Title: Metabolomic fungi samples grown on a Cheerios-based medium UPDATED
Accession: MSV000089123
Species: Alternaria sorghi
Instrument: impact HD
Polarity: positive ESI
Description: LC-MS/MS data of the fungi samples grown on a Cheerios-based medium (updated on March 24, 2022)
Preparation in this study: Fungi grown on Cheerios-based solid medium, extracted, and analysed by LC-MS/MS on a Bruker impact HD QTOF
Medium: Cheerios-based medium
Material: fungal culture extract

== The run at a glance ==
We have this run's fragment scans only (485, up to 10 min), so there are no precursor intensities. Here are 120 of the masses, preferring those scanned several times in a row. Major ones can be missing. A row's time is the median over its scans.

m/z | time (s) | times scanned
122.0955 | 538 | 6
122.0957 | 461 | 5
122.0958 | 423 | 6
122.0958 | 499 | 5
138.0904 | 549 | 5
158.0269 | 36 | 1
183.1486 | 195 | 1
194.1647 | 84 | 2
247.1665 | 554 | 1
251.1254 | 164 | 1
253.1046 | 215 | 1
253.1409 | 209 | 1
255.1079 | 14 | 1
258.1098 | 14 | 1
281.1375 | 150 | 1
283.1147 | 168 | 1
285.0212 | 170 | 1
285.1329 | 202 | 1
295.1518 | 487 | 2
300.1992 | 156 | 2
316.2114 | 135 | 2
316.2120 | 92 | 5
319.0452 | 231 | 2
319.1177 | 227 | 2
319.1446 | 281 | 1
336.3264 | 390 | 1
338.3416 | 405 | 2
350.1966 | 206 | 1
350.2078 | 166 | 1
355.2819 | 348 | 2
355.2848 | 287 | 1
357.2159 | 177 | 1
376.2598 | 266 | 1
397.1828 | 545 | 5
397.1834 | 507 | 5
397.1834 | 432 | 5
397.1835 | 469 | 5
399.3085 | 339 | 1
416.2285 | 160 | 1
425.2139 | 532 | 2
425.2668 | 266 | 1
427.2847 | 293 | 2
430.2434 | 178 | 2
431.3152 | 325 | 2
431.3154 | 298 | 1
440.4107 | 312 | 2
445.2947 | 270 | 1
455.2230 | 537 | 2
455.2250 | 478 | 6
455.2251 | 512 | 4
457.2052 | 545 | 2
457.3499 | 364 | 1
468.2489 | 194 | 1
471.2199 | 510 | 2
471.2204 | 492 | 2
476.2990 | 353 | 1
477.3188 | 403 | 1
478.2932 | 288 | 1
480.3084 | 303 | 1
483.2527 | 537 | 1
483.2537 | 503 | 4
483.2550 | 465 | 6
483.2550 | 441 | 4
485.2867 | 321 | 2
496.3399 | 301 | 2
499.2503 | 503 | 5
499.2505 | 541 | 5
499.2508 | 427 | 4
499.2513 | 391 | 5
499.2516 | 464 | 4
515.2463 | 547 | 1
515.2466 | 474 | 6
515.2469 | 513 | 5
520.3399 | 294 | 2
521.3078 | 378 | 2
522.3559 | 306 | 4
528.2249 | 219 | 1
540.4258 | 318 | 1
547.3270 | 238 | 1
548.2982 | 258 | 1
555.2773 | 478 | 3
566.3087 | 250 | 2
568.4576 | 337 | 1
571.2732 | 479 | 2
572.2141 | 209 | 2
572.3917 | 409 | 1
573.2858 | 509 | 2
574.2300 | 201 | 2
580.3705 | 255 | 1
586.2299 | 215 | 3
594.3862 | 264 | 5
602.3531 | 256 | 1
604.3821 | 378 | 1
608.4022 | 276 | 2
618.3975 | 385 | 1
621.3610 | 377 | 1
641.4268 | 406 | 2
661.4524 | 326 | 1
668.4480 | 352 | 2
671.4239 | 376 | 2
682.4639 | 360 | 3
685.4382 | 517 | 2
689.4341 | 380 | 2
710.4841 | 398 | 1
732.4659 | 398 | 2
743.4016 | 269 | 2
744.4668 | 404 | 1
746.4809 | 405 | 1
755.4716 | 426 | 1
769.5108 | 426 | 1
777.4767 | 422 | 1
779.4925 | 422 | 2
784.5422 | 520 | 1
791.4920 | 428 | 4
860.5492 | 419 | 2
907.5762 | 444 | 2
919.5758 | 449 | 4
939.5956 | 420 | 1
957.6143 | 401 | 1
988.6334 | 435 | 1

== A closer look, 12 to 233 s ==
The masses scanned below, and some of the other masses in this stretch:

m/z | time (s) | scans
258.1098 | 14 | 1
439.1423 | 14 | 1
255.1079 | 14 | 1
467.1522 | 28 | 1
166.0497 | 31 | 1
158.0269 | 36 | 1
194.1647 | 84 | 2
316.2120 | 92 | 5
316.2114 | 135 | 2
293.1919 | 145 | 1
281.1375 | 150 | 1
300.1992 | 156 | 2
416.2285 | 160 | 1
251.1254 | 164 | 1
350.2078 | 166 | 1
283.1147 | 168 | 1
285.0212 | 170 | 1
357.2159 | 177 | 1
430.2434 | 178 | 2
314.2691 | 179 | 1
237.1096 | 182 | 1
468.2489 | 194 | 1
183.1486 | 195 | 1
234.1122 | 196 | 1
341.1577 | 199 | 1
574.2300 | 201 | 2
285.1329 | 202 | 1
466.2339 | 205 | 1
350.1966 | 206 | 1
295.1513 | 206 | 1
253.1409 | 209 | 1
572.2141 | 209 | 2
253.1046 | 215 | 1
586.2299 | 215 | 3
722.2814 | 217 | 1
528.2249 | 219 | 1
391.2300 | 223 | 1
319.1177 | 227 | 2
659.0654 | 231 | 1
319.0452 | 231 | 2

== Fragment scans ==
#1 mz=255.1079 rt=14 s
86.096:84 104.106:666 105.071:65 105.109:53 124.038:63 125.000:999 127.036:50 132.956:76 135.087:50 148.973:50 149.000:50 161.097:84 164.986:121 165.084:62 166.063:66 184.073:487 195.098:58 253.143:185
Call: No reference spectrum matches. No formula scored well. Low-mass fragments fit 104.106 C5H14NO+, 86.096 C5H12N+. Often a marker: 104.106 (choline); isomers are possible.

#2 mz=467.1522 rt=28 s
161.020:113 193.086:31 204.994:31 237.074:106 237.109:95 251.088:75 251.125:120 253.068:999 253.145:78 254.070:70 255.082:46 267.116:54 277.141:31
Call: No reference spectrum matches. No formula scored well.

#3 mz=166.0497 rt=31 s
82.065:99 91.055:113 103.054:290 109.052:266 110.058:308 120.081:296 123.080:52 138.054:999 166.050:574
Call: Composition C8H8NO3+; not identified further.
Peaks: 82.065: C5H8N+ (C3O3 lost); 91.055: C7H7+ (CHNO3 lost); 109.052: C6H7NO+•; 138.054: C7H8NO2+ (CO lost); 166.050: C8H8NO3+ precursor
Ranked candidates for C8H7NO3 [M+H]+: 2-(1-methyl-6-oxo-3-pyridinyl)-2-oxoacetaldehyde, Cn1cc(C(=O)C=O)ccc1=O 0.21; 5-Pyridoxolactone, Cc1ncc2c(c1O)COC2=O 0.04; something else 0.75

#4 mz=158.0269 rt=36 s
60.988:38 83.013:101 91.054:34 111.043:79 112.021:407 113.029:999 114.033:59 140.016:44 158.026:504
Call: [M+H]+ of C6H7NO2S, probably Cc1ncsc1CC(=O)O.
Peaks: 83.013: C4H3O2+ (C2H5NS lost); 111.043: C6H7O2+ (HNS lost); 112.021: C5H6NS+ (CH2O2 lost); 140.016: C6H6NOS+ (H2O lost); 158.026: C6H8NO2S+ precursor
Ranked candidates for C6H7NO2S [M+H]+: Cc1ncsc1CC(=O)O 0.74; something else 0.26

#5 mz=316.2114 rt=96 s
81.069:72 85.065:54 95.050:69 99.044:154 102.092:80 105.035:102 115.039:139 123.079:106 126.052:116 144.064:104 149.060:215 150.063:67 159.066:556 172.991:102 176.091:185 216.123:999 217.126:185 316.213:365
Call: Tentatively COC(=O)CCC(=O)OCCN1C(C)(C)CC(O)CC1(C)C or a related isomer (C16H29NO5, [M+H]+).
Peaks: 81.069: C6H9+; 85.065: C5H9O+; 95.050: C6H7O+; 99.044: C5H7O2+; 102.092: C5H12NO+; 115.039: C5H7O3+; 144.064: C6H10NO3+; 149.060: C9H9O2+; 159.066: C7H11O4+; 176.091: C7H14NO4+; 216.123: C10H18NO4+; 316.213: C16H30NO5+ precursor
Ranked candidates for C16H29NO5 [M+H]+: COC(=O)CCC(=O)OCCN1C(C)(C)CC(O)CC1(C)C 0.41; C=C(CC(=O)OC)OOCCN1C(C)(C)CC(O)CC1(C)C 0.07; COC(=O)CCC(=O)OCCN1C(C)(C)CCC(O)C1(C)C 0.05; something else 0.47

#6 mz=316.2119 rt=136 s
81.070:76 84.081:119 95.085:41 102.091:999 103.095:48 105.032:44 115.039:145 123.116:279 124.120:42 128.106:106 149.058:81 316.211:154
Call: Ion C16H30NO5+, likely [M+H]+ of C16H29NO5; structure open. Likely class: Fatty Acyls.
Peaks: 81.070: C6H9+; 84.081: C5H10N+; 95.085: C7H11+; 102.091: C5H12NO+; 105.032: C7H5O+; 115.039: C5H7O3+; 123.116: C9H15+; 128.106: C7H14NO+; 149.058: C9H9O2+; 316.211: C16H30NO5+ precursor
Ranked candidates for C16H29NO5 [M+H]+: COC(=O)CCC(=O)OCCN1C(C)(C)CC(O)CC1(C)C 0.11; CC1(C)CC(OC(=O)CCCC(=O)O)CC(C)(C)N1CCO (in silico) 0.03; COC(=O)CCC(=O)OC1CC(C)(C)N(CCO)C(C)(C)C1 (in silico) 0.03; something else 0.83

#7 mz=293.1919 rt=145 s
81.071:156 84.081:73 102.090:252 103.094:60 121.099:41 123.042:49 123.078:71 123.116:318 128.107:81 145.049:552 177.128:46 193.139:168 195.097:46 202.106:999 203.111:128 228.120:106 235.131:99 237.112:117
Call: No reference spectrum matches. No formula scored well. Low-mass fragments fit 123.116 C9H15+, 84.081 C5H10N+.

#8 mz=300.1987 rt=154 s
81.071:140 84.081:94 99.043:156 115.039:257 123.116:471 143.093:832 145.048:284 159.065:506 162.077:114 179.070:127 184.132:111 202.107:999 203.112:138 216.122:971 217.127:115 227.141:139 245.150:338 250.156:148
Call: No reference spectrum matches. No formula scored well. Low-mass fragments fit 123.116 C9H15+, 84.081 C5H10N+, 81.071 C6H9+.

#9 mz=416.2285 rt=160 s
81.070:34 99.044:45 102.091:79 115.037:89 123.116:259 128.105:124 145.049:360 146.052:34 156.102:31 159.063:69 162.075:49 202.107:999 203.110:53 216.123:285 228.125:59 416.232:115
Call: Ion C20H34NO8+, likely [M+H]+ of C20H33NO8; structure open.
Peaks: 99.044: C5H7O2+; 102.091: C5H12NO+; 123.116: C9H15+; 145.049: C6H9O4+; 162.075: C6H12NO4+; 202.107: C9H16NO4+; 216.123: C10H18NO4+; 416.232: C20H34NO8+ precursor

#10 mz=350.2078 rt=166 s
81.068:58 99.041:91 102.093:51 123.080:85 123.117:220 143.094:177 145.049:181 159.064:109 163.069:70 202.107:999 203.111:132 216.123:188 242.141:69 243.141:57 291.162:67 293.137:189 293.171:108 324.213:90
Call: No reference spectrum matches. Tentative formulas, best first: C18H28N3O4+ 0.40. Low-mass fragments fit 123.117 C9H15+.

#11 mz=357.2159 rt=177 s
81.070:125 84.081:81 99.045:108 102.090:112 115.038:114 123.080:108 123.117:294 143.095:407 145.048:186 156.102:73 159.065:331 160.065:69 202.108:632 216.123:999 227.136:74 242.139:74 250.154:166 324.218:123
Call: Reads as magnesium adduct ion (MgC17H34N2O2Cl+).

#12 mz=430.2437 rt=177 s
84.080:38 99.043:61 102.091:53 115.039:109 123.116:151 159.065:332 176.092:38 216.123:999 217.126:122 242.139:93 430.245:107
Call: [M+H]+ of C21H35NO8, probably COC(=O)CCC(=O)OCCN1C(C)(C)CC(OC(=O)CCC(=O)OC)CC1(C)C. Likely class: Carboxylic acids and derivatives.
Peaks: 99.043: C5H7O2+; 102.091: C5H12NO+; 115.039: C5H7O3+ from *C(=O)CCC(=O)OC; 123.116: C9H15+; 159.065: C7H11O4+ from *CCOC(=O)CCC(=O)OC; 216.123: C10H18NO4+; 242.139: C12H20NO4+; 430.245: C21H36NO8+ precursor
Ranked candidates for C21H35NO8 [M+H]+: COC(=O)CCC(=O)OCCN1C(C)(C)CC(OC(=O)CCC(=O)OC)CC1(C)C 0.78; something else 0.22

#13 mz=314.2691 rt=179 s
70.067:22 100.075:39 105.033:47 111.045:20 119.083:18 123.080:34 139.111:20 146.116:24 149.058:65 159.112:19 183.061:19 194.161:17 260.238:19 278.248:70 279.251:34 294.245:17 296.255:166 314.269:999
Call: Composition C18H36NO3+; not identified further.

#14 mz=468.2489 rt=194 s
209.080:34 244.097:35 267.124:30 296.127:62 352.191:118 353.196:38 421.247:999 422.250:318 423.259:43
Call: Ion C26H34N3O5+, likely [M+H]+ of C26H33N3O5; structure open.

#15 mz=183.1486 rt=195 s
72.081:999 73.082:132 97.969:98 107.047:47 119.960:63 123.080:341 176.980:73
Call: Tentative composition C10H19N2O+.
Peaks: 72.081: C4H10N+

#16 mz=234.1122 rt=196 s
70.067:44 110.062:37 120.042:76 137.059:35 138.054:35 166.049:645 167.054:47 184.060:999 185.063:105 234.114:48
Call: Composition C13H16NO3+; not identified further. A better scan would help confirm this. Some main peaks are unassigned, so the spectrum may be mixed.

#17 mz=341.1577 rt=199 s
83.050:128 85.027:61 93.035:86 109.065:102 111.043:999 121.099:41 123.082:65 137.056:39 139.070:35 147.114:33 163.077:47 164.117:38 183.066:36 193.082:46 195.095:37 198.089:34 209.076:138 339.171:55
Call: Tentative composition C15H26NaO7+. This spectrum alone may not be enough to confirm it.
Peaks: 83.050: C5H7O+; 85.027: C2H6NaO2+; 109.065: C7H9O+; 111.043: C6H7O2+; 193.082: C9H14NaO3+

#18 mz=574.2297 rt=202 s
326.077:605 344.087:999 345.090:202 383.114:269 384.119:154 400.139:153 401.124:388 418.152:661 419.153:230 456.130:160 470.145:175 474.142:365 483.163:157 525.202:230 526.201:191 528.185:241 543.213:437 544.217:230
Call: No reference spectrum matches. No formula scored well. Losses from the precursor: CH2O to 544.217, C2H6O to 528.185, C3H9NO2 to 483.163.

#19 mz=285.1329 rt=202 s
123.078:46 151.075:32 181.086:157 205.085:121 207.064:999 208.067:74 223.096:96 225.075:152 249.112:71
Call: Ion C14H21O6+, likely [M+H]+ of C14H20O6; structure open.
Peaks: 205.085: C12H13O3+; 207.064: C11H11O4+; 223.096: C12H15O4+ (C2H6O2 lost); 225.075: C11H13O5+ (C3H8O lost); 249.112: C14H17O4+ (2 H2O lost)
Ranked candidates for C14H20O6 [M+H]+: COc1cc(OC)c(C(=O)CC(C)O)c(O)c1CCO (in silico) 0.13; something else 0.87

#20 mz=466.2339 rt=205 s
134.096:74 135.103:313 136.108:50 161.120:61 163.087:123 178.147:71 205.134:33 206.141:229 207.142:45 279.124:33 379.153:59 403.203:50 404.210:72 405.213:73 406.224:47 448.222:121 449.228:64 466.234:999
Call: Tentative composition C26H32N3O5+.
Peaks: 134.096: C9H12N+; 135.103: C9H13N+•; 161.120: C11H15N+•; 163.087: C9H11N2O+; 178.147: C11H18N2+•; 205.134: C12H17N2O+; 206.141: C12H18N2O+•; 279.124: C18H17NO2+•; 379.153: C23H23O5+ (C3H9N3 lost); 403.203: C25H27N2O3+ (CH5NO2 lost); 404.210: C25H28N2O3+•; 405.213: C25H29N2O3+ (CH3NO2 lost); 406.224: C25H30N2O3+•; 448.222: C26H30N3O4+ (H2O lost); 449.228: C26H31N3O4+•; 466.234: C26H32N3O5+ precursor

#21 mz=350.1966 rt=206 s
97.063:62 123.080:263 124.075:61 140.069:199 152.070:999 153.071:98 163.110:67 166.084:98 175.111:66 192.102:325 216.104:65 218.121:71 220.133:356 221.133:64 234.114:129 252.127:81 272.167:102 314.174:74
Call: Tentative composition C19H28NO5+.
Peaks: 124.075: C7H10NO+; 140.069: C7H10NO2+; 152.070: C8H10NO2+; 163.110: C11H15O+; 175.111: C12H15O+; 192.102: C11H14NO2+; 220.133: C13H18NO2+; 221.133: C17H17+; 314.174: C19H24NO3+ (2 H2O lost)
Ranked candidates for C19H27NO5 [M+H]+: Cladosporiumin A, CC(C)=C1NC(=O)C(CC=CCC(C)O)(C2CC(=O)OC(C)C2)C1=O 0.43; something else 0.57

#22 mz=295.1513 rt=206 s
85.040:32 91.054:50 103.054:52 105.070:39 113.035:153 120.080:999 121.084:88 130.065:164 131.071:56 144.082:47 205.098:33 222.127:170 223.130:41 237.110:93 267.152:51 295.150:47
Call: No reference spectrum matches. No formula scored well. Low-mass fragments fit 130.065 C9H8N+, 120.080 C8H10N+, 103.054 C8H7+. Often a marker: 130.065 (indole methylene), 120.080 (phenylalanine immonium); isomers are possible.

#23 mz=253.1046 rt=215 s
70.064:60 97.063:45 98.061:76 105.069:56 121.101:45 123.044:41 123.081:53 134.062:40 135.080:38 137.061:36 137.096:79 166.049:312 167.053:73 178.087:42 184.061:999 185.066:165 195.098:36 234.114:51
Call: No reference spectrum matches. No formula scored well. Low-mass fragments fit 70.064 C4H8N+.

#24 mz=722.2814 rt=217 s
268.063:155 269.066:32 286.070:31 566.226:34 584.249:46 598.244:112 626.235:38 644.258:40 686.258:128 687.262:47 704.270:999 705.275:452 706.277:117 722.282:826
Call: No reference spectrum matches. Tentative formulas, best first: C31H49NO16P+ 0.80; C42H44NO8S+ 0.11. If right, neutral C31H48NO16P, [M+H]+. Losses from the precursor: H2O to 704.270, 2 H2O to 686.258.

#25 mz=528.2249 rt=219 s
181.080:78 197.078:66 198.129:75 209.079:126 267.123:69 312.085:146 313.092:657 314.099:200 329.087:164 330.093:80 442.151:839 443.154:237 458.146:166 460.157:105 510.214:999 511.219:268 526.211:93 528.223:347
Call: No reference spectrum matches. No formula scored well. Losses from the precursor: H2O to 510.214.

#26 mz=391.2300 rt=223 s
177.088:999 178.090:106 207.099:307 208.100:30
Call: Hexa(methoxymethyl)melamine, COCN(COC)c1nc(N(COC)COC)nc(N(COC)COC)n1; C15H30N6O6, [M+H]+. No standard was run. Likely class: Organonitrogen compounds.
Peaks: 207.099: C8H11N6O+
Ranked candidates for C15H30N6O6 [M+H]+: Hexa(methoxymethyl)melamine, COCN(COC)c1nc(N(COC)COC)nc(N(COC)COC)n1 0.92; something else 0.08

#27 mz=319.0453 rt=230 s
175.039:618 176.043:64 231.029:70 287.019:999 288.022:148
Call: Tentatively Lateropyrone, COC(=O)c1oc(=O)c2c(O)c3c(=O)cc(C)oc3cc2c1O (C15H10O8, [M+H]+). Likely class: Benzopyrans.
Peaks: 175.039: C10H7O3+; 231.029: C12H7O5+ (C3H4O3 lost)
Ranked candidates for C15H10O8 [M+H]+: Lateropyrone, COC(=O)c1oc(=O)c2c(O)c3c(=O)cc(C)oc3cc2c1O 0.61; COC(=O)c1c(C)c2c(=O)cc(O)c3c(O)oc(O)c(c1=O)c32 0.25; something else 0.14

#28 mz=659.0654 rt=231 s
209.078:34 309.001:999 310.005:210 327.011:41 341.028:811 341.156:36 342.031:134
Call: Comes out with scan 27, and the two masses fit one molecule, C15H10O8, as [M+H]+ there and [2M+Na]+ here. So this ion is probably C30H20NaO16+.

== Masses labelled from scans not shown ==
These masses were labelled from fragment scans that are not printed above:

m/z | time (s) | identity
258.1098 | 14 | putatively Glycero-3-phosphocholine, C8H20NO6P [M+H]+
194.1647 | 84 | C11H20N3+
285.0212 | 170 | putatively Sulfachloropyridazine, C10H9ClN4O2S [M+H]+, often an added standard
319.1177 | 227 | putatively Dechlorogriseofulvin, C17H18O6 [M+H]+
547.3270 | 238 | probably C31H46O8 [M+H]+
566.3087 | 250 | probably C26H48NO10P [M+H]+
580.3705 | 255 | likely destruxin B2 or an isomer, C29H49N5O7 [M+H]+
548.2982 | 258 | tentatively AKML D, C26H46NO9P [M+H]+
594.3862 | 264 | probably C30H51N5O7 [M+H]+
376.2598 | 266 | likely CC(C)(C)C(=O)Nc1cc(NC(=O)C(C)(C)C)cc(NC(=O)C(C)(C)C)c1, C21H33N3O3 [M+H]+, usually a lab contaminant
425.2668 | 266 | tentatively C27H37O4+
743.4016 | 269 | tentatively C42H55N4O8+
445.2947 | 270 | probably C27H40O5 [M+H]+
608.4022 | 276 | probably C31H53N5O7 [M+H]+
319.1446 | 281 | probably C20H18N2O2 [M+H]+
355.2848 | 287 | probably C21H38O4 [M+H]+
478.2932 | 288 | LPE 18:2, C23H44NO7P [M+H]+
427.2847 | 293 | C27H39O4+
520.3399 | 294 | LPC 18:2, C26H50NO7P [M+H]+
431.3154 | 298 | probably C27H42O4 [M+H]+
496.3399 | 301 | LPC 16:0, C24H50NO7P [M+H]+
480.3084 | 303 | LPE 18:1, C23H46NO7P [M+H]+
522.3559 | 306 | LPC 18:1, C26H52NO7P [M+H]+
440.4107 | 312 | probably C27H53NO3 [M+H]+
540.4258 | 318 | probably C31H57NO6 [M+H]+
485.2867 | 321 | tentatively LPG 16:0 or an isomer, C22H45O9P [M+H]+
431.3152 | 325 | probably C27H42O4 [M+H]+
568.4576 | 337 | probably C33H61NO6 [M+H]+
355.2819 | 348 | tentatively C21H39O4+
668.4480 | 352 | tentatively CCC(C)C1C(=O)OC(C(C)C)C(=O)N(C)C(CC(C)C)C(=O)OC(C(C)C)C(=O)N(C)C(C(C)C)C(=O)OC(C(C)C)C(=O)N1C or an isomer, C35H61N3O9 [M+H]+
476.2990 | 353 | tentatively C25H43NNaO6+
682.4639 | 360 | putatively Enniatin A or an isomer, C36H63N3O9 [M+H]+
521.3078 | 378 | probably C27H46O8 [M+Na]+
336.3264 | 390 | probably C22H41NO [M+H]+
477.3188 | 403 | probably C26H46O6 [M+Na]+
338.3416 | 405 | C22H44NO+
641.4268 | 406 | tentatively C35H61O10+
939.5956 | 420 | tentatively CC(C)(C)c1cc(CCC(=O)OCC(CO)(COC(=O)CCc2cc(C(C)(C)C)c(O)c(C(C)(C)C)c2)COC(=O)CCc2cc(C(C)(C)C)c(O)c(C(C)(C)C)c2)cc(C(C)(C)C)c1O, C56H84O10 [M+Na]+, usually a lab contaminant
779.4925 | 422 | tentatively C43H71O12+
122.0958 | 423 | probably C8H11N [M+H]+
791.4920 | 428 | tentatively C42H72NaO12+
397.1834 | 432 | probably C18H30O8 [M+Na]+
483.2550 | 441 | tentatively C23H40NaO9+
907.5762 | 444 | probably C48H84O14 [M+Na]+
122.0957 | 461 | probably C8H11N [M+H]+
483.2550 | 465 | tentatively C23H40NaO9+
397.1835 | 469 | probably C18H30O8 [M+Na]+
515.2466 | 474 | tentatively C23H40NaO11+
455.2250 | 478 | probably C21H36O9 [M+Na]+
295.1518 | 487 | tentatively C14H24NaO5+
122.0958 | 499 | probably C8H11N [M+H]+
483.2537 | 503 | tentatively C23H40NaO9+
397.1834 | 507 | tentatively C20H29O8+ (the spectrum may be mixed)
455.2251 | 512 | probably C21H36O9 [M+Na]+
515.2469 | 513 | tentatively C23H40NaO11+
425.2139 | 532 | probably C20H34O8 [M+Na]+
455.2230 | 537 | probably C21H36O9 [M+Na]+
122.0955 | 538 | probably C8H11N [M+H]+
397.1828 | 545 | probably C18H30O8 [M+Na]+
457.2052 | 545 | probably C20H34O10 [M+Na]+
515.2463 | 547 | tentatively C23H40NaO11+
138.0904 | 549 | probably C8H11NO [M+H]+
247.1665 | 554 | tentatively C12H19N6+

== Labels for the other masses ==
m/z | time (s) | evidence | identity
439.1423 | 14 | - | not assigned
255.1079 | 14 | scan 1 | not assigned
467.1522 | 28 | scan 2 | not assigned
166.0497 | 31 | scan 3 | C8H8NO3+
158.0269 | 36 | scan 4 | likely Cc1ncsc1CC(=O)O, C6H7NO2S [M+H]+
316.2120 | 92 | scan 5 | tentatively COC(=O)CCC(=O)OCCN1C(C)(C)CC(O)CC1(C)C or an isomer, C16H29NO5 [M+H]+, usually a lab contaminant
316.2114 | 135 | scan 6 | probably C16H29NO5 [M+H]+
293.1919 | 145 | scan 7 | not assigned
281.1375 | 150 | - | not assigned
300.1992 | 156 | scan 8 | not assigned
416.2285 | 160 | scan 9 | probably C20H33NO8 [M+H]+
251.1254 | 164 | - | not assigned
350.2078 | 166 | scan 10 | not assigned
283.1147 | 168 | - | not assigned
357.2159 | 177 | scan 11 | probably a magnesium adduct ion
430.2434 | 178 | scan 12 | likely COC(=O)CCC(=O)OCCN1C(C)(C)CC(OC(=O)CCC(=O)OC)CC1(C)C, C21H35NO8 [M+H]+, usually a lab contaminant
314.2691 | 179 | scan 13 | probably C18H36NO3+
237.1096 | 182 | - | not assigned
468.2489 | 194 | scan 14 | probably C26H33N3O5 [M+H]+
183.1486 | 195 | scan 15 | tentatively C10H19N2O+
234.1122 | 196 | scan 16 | probably C13H16NO3+ (the spectrum may be mixed)
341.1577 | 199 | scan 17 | tentatively C15H26NaO7+
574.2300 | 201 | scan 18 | not assigned
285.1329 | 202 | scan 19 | probably C14H20O6 [M+H]+
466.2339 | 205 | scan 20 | tentatively C26H32N3O5+
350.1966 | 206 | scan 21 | tentatively C19H28NO5+
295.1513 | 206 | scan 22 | not assigned
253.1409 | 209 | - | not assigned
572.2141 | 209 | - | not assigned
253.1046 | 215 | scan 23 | not assigned
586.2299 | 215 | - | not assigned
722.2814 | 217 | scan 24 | not assigned
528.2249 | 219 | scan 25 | not assigned
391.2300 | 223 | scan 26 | Hexa(methoxymethyl)melamine, C15H30N6O6 [M+H]+, usually a lab contaminant
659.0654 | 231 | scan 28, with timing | probably [2M+Na]+ of the molecule that gives 319.0452 (tentatively Lateropyrone)
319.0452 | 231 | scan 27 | tentatively Lateropyrone, C15H10O8 [M+H]+
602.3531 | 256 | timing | probably [M+Na]+ of the molecule that gives 580.3705 (likely destruxin B2 or an isomer)
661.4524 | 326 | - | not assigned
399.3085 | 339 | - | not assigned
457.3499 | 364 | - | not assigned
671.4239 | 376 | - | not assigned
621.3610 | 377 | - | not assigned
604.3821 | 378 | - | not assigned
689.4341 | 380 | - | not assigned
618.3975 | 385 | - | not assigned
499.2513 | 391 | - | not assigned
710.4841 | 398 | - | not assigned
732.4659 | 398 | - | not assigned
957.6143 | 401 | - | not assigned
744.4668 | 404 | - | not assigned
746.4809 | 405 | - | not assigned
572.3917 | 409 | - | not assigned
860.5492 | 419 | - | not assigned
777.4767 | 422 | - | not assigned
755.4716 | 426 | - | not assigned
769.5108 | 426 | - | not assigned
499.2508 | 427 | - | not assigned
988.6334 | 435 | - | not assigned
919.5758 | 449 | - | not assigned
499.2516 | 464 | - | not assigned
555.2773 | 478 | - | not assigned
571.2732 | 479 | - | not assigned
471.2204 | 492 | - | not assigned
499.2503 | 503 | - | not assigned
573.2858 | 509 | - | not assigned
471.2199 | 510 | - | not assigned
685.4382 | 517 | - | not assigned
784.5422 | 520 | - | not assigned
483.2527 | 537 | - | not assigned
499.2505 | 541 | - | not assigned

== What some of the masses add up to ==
- At 231 s, 2 masses probably come from one molecule, tentatively Lateropyrone (C15H10O8): 319.0452 [M+H]+ and 659.0654 [2M+Na]+.
- At 255 s, 2 masses probably come from one molecule, likely destruxin B2 or an isomer (C29H49N5O7): 580.3705 [M+H]+ and 602.3531 [M+Na]+.